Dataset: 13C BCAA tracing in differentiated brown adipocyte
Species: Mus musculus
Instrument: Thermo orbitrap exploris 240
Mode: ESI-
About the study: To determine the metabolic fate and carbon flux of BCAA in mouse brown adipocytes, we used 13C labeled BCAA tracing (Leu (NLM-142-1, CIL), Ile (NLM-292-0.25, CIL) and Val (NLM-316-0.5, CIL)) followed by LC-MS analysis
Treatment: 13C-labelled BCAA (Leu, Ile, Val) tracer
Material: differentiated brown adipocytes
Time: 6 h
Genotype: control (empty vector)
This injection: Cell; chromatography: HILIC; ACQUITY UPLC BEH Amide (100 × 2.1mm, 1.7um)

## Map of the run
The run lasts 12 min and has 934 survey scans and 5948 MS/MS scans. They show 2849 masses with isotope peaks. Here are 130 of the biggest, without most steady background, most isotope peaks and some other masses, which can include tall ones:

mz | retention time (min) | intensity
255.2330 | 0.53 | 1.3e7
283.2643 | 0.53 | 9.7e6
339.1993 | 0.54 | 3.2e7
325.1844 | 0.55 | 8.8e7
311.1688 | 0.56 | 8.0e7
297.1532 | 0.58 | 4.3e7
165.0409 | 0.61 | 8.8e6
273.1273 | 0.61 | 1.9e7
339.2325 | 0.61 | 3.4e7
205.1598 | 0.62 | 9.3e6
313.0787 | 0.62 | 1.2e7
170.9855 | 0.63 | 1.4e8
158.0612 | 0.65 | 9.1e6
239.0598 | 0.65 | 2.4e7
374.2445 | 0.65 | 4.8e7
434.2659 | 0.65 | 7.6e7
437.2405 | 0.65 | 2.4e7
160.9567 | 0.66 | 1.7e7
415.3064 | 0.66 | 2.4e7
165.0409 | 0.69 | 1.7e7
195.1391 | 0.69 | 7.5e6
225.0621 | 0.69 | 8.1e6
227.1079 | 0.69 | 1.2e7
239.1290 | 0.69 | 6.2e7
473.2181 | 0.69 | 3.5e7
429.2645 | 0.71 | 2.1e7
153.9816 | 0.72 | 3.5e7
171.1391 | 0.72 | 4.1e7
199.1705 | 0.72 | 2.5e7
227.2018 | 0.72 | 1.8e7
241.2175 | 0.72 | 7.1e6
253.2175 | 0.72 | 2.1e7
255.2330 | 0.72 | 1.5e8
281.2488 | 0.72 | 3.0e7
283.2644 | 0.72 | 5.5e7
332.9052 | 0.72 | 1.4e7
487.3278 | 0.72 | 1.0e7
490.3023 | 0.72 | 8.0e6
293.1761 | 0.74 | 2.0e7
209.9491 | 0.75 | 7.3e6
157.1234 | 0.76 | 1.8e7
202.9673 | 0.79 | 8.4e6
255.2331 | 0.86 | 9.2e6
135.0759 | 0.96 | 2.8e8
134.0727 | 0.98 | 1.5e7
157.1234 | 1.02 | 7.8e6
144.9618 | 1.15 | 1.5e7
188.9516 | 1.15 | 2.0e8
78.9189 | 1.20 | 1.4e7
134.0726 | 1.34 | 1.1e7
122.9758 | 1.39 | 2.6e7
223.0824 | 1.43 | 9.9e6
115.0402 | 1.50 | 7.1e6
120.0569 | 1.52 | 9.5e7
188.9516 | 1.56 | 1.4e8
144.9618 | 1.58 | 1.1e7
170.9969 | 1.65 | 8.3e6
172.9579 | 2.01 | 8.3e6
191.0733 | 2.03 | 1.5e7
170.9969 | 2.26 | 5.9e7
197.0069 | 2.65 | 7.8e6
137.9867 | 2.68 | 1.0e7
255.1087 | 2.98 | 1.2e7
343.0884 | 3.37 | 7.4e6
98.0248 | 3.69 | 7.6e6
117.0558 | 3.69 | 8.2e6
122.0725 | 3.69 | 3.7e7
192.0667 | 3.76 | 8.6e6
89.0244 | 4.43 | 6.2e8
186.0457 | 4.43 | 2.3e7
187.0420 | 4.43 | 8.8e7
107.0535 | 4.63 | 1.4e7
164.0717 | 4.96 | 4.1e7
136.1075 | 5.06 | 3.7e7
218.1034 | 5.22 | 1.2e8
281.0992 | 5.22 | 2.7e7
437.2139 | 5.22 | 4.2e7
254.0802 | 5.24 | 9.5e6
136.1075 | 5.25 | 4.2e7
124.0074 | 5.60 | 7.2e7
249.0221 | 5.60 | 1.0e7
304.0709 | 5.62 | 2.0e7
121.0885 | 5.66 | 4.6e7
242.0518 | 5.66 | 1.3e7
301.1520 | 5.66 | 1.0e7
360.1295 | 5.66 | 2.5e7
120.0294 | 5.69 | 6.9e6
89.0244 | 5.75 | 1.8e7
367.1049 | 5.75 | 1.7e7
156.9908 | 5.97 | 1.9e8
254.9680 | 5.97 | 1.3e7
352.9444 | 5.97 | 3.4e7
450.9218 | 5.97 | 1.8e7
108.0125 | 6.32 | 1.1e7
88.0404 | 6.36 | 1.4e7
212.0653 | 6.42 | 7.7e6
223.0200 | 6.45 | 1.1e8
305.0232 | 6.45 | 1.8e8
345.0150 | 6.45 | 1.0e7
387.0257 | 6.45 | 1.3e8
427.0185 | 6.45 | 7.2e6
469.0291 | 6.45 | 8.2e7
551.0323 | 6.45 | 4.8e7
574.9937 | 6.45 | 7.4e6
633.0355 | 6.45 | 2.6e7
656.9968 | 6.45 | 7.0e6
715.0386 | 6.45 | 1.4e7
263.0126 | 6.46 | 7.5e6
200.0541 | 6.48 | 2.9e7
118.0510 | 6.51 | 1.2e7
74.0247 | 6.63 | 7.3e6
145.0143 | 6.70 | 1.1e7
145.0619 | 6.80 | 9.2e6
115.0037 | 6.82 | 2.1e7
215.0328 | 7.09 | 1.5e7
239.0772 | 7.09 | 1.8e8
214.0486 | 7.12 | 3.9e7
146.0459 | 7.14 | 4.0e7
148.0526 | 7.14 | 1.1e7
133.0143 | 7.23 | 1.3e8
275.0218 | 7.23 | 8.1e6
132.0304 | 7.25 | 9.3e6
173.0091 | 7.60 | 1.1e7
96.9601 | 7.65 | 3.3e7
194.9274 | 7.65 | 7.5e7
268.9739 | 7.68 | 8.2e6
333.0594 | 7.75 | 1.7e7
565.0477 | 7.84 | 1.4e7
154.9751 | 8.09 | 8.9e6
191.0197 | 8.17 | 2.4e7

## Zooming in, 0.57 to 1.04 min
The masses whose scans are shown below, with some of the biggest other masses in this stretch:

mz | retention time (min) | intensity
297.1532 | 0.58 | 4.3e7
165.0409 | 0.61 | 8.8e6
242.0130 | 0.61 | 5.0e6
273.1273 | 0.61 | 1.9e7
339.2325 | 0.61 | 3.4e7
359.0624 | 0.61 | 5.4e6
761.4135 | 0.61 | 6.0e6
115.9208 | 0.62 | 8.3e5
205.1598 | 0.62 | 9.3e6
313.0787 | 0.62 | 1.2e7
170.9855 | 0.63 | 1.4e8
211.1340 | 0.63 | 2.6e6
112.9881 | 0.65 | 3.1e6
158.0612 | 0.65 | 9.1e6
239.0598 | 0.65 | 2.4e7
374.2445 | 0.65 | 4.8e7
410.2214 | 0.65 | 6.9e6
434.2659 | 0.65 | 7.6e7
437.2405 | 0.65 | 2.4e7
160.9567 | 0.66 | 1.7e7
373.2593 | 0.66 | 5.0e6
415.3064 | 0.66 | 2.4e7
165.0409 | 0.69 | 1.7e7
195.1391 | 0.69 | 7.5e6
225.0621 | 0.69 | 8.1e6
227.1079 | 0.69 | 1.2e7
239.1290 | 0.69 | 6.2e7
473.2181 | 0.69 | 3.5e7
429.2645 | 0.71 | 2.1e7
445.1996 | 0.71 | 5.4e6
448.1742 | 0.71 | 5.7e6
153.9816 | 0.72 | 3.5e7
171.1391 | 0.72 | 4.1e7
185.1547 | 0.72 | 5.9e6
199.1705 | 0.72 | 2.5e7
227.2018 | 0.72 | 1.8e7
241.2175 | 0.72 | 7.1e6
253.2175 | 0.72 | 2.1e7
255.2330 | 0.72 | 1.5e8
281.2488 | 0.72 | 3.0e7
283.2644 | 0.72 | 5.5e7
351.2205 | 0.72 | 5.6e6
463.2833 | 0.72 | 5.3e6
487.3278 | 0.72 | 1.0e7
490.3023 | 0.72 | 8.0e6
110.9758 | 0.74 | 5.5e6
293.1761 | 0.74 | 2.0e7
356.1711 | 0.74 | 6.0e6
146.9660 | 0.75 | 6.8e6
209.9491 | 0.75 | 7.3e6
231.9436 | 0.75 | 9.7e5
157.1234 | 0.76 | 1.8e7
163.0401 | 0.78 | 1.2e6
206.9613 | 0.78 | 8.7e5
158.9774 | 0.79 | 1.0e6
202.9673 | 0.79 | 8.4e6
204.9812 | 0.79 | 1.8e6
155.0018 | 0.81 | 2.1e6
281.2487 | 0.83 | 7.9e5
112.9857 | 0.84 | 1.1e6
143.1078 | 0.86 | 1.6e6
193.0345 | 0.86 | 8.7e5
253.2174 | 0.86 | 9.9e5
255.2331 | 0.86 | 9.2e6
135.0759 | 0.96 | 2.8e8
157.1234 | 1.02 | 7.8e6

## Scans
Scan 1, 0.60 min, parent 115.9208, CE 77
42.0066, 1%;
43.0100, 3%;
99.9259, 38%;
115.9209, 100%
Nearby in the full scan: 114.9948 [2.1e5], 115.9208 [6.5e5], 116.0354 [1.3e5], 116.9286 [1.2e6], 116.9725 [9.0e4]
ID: Likely inorganic or metal-containing ion. (p = 0.65)

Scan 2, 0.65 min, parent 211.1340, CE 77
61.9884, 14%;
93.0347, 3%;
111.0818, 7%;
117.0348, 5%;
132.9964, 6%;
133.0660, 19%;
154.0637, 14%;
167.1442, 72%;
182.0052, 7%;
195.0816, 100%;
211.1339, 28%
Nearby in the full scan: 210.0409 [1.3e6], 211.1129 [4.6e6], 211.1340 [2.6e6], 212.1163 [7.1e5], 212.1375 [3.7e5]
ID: Composition C12H19O3-; not identified further. The spectrum may be mixed.

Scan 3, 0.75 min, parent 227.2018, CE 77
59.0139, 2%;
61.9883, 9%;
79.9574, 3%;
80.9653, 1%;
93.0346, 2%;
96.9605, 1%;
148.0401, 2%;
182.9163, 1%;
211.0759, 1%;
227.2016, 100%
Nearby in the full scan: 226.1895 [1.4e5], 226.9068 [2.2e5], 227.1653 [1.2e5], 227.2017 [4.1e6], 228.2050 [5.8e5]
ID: Composition C14H27O2-; not identified further.

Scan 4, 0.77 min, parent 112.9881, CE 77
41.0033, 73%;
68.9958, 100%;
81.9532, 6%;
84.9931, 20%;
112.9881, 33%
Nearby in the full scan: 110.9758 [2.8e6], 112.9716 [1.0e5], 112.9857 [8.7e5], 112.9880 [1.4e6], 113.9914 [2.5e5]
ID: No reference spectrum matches. No confident formula. Losses from the precursor: CO to 84.9931. Fragments with one fitting formula: 41.0033 C2HO-.

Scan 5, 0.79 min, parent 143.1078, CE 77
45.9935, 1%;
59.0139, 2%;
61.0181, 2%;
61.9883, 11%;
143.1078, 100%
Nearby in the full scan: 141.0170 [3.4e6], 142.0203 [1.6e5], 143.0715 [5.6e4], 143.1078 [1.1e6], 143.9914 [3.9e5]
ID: Composition C8H15O2-; not identified further.

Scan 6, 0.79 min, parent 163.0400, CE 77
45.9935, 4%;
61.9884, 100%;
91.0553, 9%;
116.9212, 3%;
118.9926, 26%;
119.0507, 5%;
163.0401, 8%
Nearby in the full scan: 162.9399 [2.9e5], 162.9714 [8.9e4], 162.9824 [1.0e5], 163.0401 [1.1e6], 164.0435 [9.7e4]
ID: Composition C9H7O3-; not identified further. Some main peaks are unassigned, so the spectrum may be mixed.

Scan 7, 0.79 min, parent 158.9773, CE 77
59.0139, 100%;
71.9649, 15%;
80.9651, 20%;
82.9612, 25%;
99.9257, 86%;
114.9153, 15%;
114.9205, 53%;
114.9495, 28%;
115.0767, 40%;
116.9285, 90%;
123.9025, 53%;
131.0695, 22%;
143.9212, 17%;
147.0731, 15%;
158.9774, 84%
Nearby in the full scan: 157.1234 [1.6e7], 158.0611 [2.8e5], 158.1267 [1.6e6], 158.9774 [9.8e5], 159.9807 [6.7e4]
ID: Composition C7H5Cl2-; not identified further. May be an in-source fragment. Some main peaks are unassigned, so the spectrum may be mixed.

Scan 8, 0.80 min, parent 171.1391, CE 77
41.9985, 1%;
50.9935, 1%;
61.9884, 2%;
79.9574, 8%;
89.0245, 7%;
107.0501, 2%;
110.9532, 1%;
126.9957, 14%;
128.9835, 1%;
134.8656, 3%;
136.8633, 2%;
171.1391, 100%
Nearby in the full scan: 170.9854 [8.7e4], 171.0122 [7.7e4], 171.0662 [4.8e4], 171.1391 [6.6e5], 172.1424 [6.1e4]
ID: Composition C10H19O2-; not identified further.

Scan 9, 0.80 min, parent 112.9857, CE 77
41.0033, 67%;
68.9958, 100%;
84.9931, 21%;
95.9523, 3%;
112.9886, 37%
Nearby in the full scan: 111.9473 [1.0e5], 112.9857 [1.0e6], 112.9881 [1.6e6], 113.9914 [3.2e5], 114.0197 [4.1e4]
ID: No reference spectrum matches. No confident formula. Losses from the precursor: CO2 to 68.9958. Fragments with one fitting formula: 41.0033 C2HO-.

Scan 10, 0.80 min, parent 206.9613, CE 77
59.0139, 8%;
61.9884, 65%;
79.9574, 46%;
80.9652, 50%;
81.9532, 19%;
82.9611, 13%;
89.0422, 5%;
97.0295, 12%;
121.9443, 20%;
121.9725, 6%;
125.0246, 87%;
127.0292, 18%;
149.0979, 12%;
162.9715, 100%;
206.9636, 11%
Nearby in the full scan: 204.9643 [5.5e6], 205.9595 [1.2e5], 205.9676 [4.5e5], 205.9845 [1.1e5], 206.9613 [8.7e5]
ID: Likely inorganic or metal-containing ion. This scan alone may not settle the call. (p = 0.78)

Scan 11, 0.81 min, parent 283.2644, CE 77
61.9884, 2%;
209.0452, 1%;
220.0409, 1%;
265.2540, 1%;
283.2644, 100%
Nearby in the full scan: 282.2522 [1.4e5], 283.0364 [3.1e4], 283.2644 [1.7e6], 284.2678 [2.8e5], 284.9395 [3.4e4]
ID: Composition C18H35O2-; not identified further.

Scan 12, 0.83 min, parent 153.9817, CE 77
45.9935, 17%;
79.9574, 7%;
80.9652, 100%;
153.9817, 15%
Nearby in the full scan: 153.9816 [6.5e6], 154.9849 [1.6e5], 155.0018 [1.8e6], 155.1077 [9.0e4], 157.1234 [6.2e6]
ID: Likely 2-nitroethanesulfonic acid, O=[N+]([O-])CCS(=O)(=O)O (C2H5NO5S, [M-H]-). (p = 0.80). Class: Organic sulfonic acids and derivatives.
Fragment ions:
  80.9652 HO3S- (loss of C2H3NO2)
  153.9817 C2H4NO5S- precursor
Structure candidates for C2H5NO5S [M-H]-, most likely first:
  2-nitroethanesulfonic acid, O=[N+]([O-])CCS(=O)(=O)O: 0.80
  none of these: 0.20

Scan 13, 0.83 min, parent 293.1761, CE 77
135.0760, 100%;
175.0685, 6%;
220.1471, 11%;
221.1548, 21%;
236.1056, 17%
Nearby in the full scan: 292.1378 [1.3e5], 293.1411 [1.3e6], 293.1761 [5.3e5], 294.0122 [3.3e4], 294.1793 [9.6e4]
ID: Likely formula C17H26O4 ([M-H]-, ion C17H25O4-). Some main peaks are unassigned, so the spectrum may be mixed. The spectrum may be mixed.

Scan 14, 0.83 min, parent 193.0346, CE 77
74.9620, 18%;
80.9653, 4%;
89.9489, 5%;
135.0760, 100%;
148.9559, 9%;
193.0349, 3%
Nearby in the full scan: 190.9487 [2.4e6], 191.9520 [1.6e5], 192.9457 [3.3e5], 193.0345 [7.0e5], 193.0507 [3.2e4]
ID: Likely inorganic or metal-containing ion. This scan alone may not settle the call. (p = 0.78)

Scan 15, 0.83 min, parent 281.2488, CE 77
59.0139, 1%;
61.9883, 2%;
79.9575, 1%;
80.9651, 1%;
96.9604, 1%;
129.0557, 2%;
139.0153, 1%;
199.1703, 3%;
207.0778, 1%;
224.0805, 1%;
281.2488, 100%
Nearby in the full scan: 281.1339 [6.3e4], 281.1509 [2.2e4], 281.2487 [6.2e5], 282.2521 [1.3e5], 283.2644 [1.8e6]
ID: Composition C18H33O2-; not identified further.

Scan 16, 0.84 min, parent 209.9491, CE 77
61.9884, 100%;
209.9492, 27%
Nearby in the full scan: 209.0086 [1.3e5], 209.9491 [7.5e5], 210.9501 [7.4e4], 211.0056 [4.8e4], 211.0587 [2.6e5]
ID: Likely inorganic or metal-containing ion. This scan alone may not settle the call. (p = 0.78)

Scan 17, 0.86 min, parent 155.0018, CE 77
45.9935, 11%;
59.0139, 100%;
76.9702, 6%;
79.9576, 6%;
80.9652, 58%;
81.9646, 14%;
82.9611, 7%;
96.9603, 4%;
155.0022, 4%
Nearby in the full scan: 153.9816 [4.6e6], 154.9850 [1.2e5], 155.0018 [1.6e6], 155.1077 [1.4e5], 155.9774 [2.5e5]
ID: Best ion formula, uncertain: C3H7O5S-. The call may need more than this one scan. (p = 0.84).
Fragment ions:
  59.0139 C2H3O2- (loss of CH4O3S)
  76.9702 CHO2S- (loss of C2H6O3)
  80.9652 HO3S- (loss of C3H6O2)
  96.9603 HO4S- (loss of C3H6O)
  155.0022 C3H7O5S- precursor

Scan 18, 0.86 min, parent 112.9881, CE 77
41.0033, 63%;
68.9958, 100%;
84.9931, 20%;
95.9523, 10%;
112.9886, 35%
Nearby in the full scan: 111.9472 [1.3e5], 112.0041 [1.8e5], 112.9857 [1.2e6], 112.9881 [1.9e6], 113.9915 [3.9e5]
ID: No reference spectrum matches. No confident formula. Losses from the precursor: CO to 84.9931. Fragments with one fitting formula: 41.0033 C2HO-.

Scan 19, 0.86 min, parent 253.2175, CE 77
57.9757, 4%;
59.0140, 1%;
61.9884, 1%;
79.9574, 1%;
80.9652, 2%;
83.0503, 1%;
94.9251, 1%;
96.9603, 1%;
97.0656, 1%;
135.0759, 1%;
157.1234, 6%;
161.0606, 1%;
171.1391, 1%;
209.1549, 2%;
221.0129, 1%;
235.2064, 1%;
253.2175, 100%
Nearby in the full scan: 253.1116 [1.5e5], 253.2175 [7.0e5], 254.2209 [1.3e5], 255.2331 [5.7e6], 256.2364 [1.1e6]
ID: Composition C16H29O2-; not identified further.

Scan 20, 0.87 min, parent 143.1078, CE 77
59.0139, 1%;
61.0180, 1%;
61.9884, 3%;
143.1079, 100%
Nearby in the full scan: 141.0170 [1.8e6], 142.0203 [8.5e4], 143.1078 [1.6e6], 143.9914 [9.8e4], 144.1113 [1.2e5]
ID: Composition C8H15O2-; not identified further.

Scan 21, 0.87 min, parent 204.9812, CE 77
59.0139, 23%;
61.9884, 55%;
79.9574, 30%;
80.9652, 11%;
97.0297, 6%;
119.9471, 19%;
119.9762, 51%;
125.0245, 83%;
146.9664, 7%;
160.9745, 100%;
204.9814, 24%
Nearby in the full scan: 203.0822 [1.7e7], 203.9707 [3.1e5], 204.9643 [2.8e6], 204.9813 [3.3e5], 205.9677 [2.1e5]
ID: Composition C6H5O6S-; not identified further. Some main peaks are unassigned, so the spectrum may be mixed. The spectrum may be mixed.

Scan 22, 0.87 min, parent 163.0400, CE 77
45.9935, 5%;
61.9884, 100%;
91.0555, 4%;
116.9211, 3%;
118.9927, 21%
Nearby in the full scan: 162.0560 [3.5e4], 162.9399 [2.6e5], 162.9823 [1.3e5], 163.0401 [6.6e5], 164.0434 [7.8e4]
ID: Composition C9H7O3-; not identified further. Some main peaks are unassigned, so the spectrum may be mixed.

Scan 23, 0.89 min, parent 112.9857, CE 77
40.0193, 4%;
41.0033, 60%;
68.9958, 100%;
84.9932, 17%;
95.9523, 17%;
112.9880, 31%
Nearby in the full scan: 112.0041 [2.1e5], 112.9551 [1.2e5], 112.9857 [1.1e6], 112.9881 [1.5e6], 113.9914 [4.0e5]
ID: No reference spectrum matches. No confident formula. Losses from the precursor: CO2 to 68.9958. Fragments with one fitting formula: 41.0033 C2HO-.

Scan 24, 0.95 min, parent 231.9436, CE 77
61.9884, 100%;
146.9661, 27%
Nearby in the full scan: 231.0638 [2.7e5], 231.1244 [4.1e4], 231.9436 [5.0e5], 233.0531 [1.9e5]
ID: Likely inorganic or metal-containing ion. (p = 0.80)

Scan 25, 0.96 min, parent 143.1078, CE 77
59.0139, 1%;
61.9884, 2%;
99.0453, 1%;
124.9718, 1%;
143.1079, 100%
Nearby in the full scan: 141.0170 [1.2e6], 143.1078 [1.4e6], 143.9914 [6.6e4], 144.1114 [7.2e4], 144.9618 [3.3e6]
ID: Composition C8H15O2-; not identified further.

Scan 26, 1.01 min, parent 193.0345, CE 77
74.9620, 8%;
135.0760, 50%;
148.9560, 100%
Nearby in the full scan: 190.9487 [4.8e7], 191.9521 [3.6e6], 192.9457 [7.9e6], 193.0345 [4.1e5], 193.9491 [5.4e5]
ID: Likely inorganic or metal-containing ion. (p = 0.80) The spectrum may be mixed.

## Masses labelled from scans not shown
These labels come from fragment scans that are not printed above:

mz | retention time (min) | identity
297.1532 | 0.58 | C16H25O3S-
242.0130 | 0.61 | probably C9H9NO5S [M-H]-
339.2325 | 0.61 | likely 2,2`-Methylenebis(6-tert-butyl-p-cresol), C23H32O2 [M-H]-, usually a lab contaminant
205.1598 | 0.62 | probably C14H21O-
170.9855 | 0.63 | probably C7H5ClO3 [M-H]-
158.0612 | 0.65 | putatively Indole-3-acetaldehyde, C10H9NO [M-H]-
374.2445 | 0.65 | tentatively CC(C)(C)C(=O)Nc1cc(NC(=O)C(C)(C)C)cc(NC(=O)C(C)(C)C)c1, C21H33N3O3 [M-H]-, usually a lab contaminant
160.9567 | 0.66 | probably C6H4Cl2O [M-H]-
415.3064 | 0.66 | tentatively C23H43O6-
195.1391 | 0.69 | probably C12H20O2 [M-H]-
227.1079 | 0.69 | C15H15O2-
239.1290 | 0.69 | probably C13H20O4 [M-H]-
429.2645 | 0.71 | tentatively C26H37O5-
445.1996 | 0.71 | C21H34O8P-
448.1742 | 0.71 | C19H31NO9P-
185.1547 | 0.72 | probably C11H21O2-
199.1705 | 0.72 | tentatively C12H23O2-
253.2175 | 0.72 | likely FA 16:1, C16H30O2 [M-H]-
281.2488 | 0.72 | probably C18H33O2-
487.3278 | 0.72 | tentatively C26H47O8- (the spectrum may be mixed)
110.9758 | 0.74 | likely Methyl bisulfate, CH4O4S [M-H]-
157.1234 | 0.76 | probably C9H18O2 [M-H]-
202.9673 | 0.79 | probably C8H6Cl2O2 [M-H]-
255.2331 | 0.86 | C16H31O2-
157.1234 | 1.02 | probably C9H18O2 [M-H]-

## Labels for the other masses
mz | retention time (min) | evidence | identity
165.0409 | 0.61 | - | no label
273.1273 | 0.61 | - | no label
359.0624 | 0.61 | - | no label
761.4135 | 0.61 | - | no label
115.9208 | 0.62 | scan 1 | probably an inorganic or metal-containing ion
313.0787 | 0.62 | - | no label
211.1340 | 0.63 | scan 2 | probably C12H19O3- (the spectrum may be mixed)
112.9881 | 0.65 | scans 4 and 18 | no label
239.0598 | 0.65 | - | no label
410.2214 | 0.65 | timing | probably [M+Cl]- of the molecule that gives 374.2445 (C21H33N3O3), usually a lab contaminant
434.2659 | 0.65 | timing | probably [M+CH3COO]- of the molecule that gives 374.2445 (C21H33N3O3), usually a lab contaminant
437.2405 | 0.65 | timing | probably [M+NO3]- of the molecule that gives 374.2445 (C21H33N3O3), usually a lab contaminant
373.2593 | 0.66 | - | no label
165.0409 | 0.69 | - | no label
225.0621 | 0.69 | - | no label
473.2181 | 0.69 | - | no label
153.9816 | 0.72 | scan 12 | likely 2-nitroethanesulfonic acid, C2H5NO5S [M-H]-
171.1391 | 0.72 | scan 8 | probably C10H19O2-
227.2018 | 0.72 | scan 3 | probably C14H27O2-
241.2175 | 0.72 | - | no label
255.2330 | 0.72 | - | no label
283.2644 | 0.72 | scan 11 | probably C18H35O2-
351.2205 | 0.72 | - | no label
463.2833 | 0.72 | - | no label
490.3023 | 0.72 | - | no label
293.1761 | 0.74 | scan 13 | probably C17H26O4 [M-H]- (the spectrum may be mixed)
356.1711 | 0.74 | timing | probably [M+NO3]- of the molecule that gives 293.1761 (C17H26O4)
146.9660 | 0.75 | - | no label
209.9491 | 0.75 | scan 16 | probably an inorganic or metal-containing ion
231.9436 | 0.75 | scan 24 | probably an inorganic or metal-containing ion
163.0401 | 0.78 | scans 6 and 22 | probably C9H7O3- (the spectrum may be mixed)
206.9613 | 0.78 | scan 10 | probably an inorganic or metal-containing ion
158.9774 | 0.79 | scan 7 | probably C7H5Cl2- (the spectrum may be mixed)
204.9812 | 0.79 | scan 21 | probably C6H5O6S- (the spectrum may be mixed)
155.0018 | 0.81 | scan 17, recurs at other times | tentatively C3H7O5S- (perhaps background, or a peak's tail)
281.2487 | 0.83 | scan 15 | probably C18H33O2-
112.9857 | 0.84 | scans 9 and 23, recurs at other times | no label (perhaps background, or a peak's tail)
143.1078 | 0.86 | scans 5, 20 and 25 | probably C8H15O2-
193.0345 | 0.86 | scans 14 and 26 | probably an inorganic or metal-containing ion
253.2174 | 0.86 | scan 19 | probably C16H29O2-
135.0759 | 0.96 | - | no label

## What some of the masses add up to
- At 0.65 min, 4 masses probably come from one molecule, tentatively CC(C)(C)C(=O)Nc1cc(NC(=O)C(C)(C)C)cc(NC(=O)C(C)(C)C)c1 (C21H33N3O3), usually a lab contaminant: 374.2445 [M-H]-, 434.2659 [M+CH3COO]-, 410.2214 [M+Cl]- and 437.2405 [M+NO3]-.
- At 0.74 min, 2 masses probably come from one molecule, C17H26O4: 293.1761 [M-H]- and 356.1711 [M+NO3]-.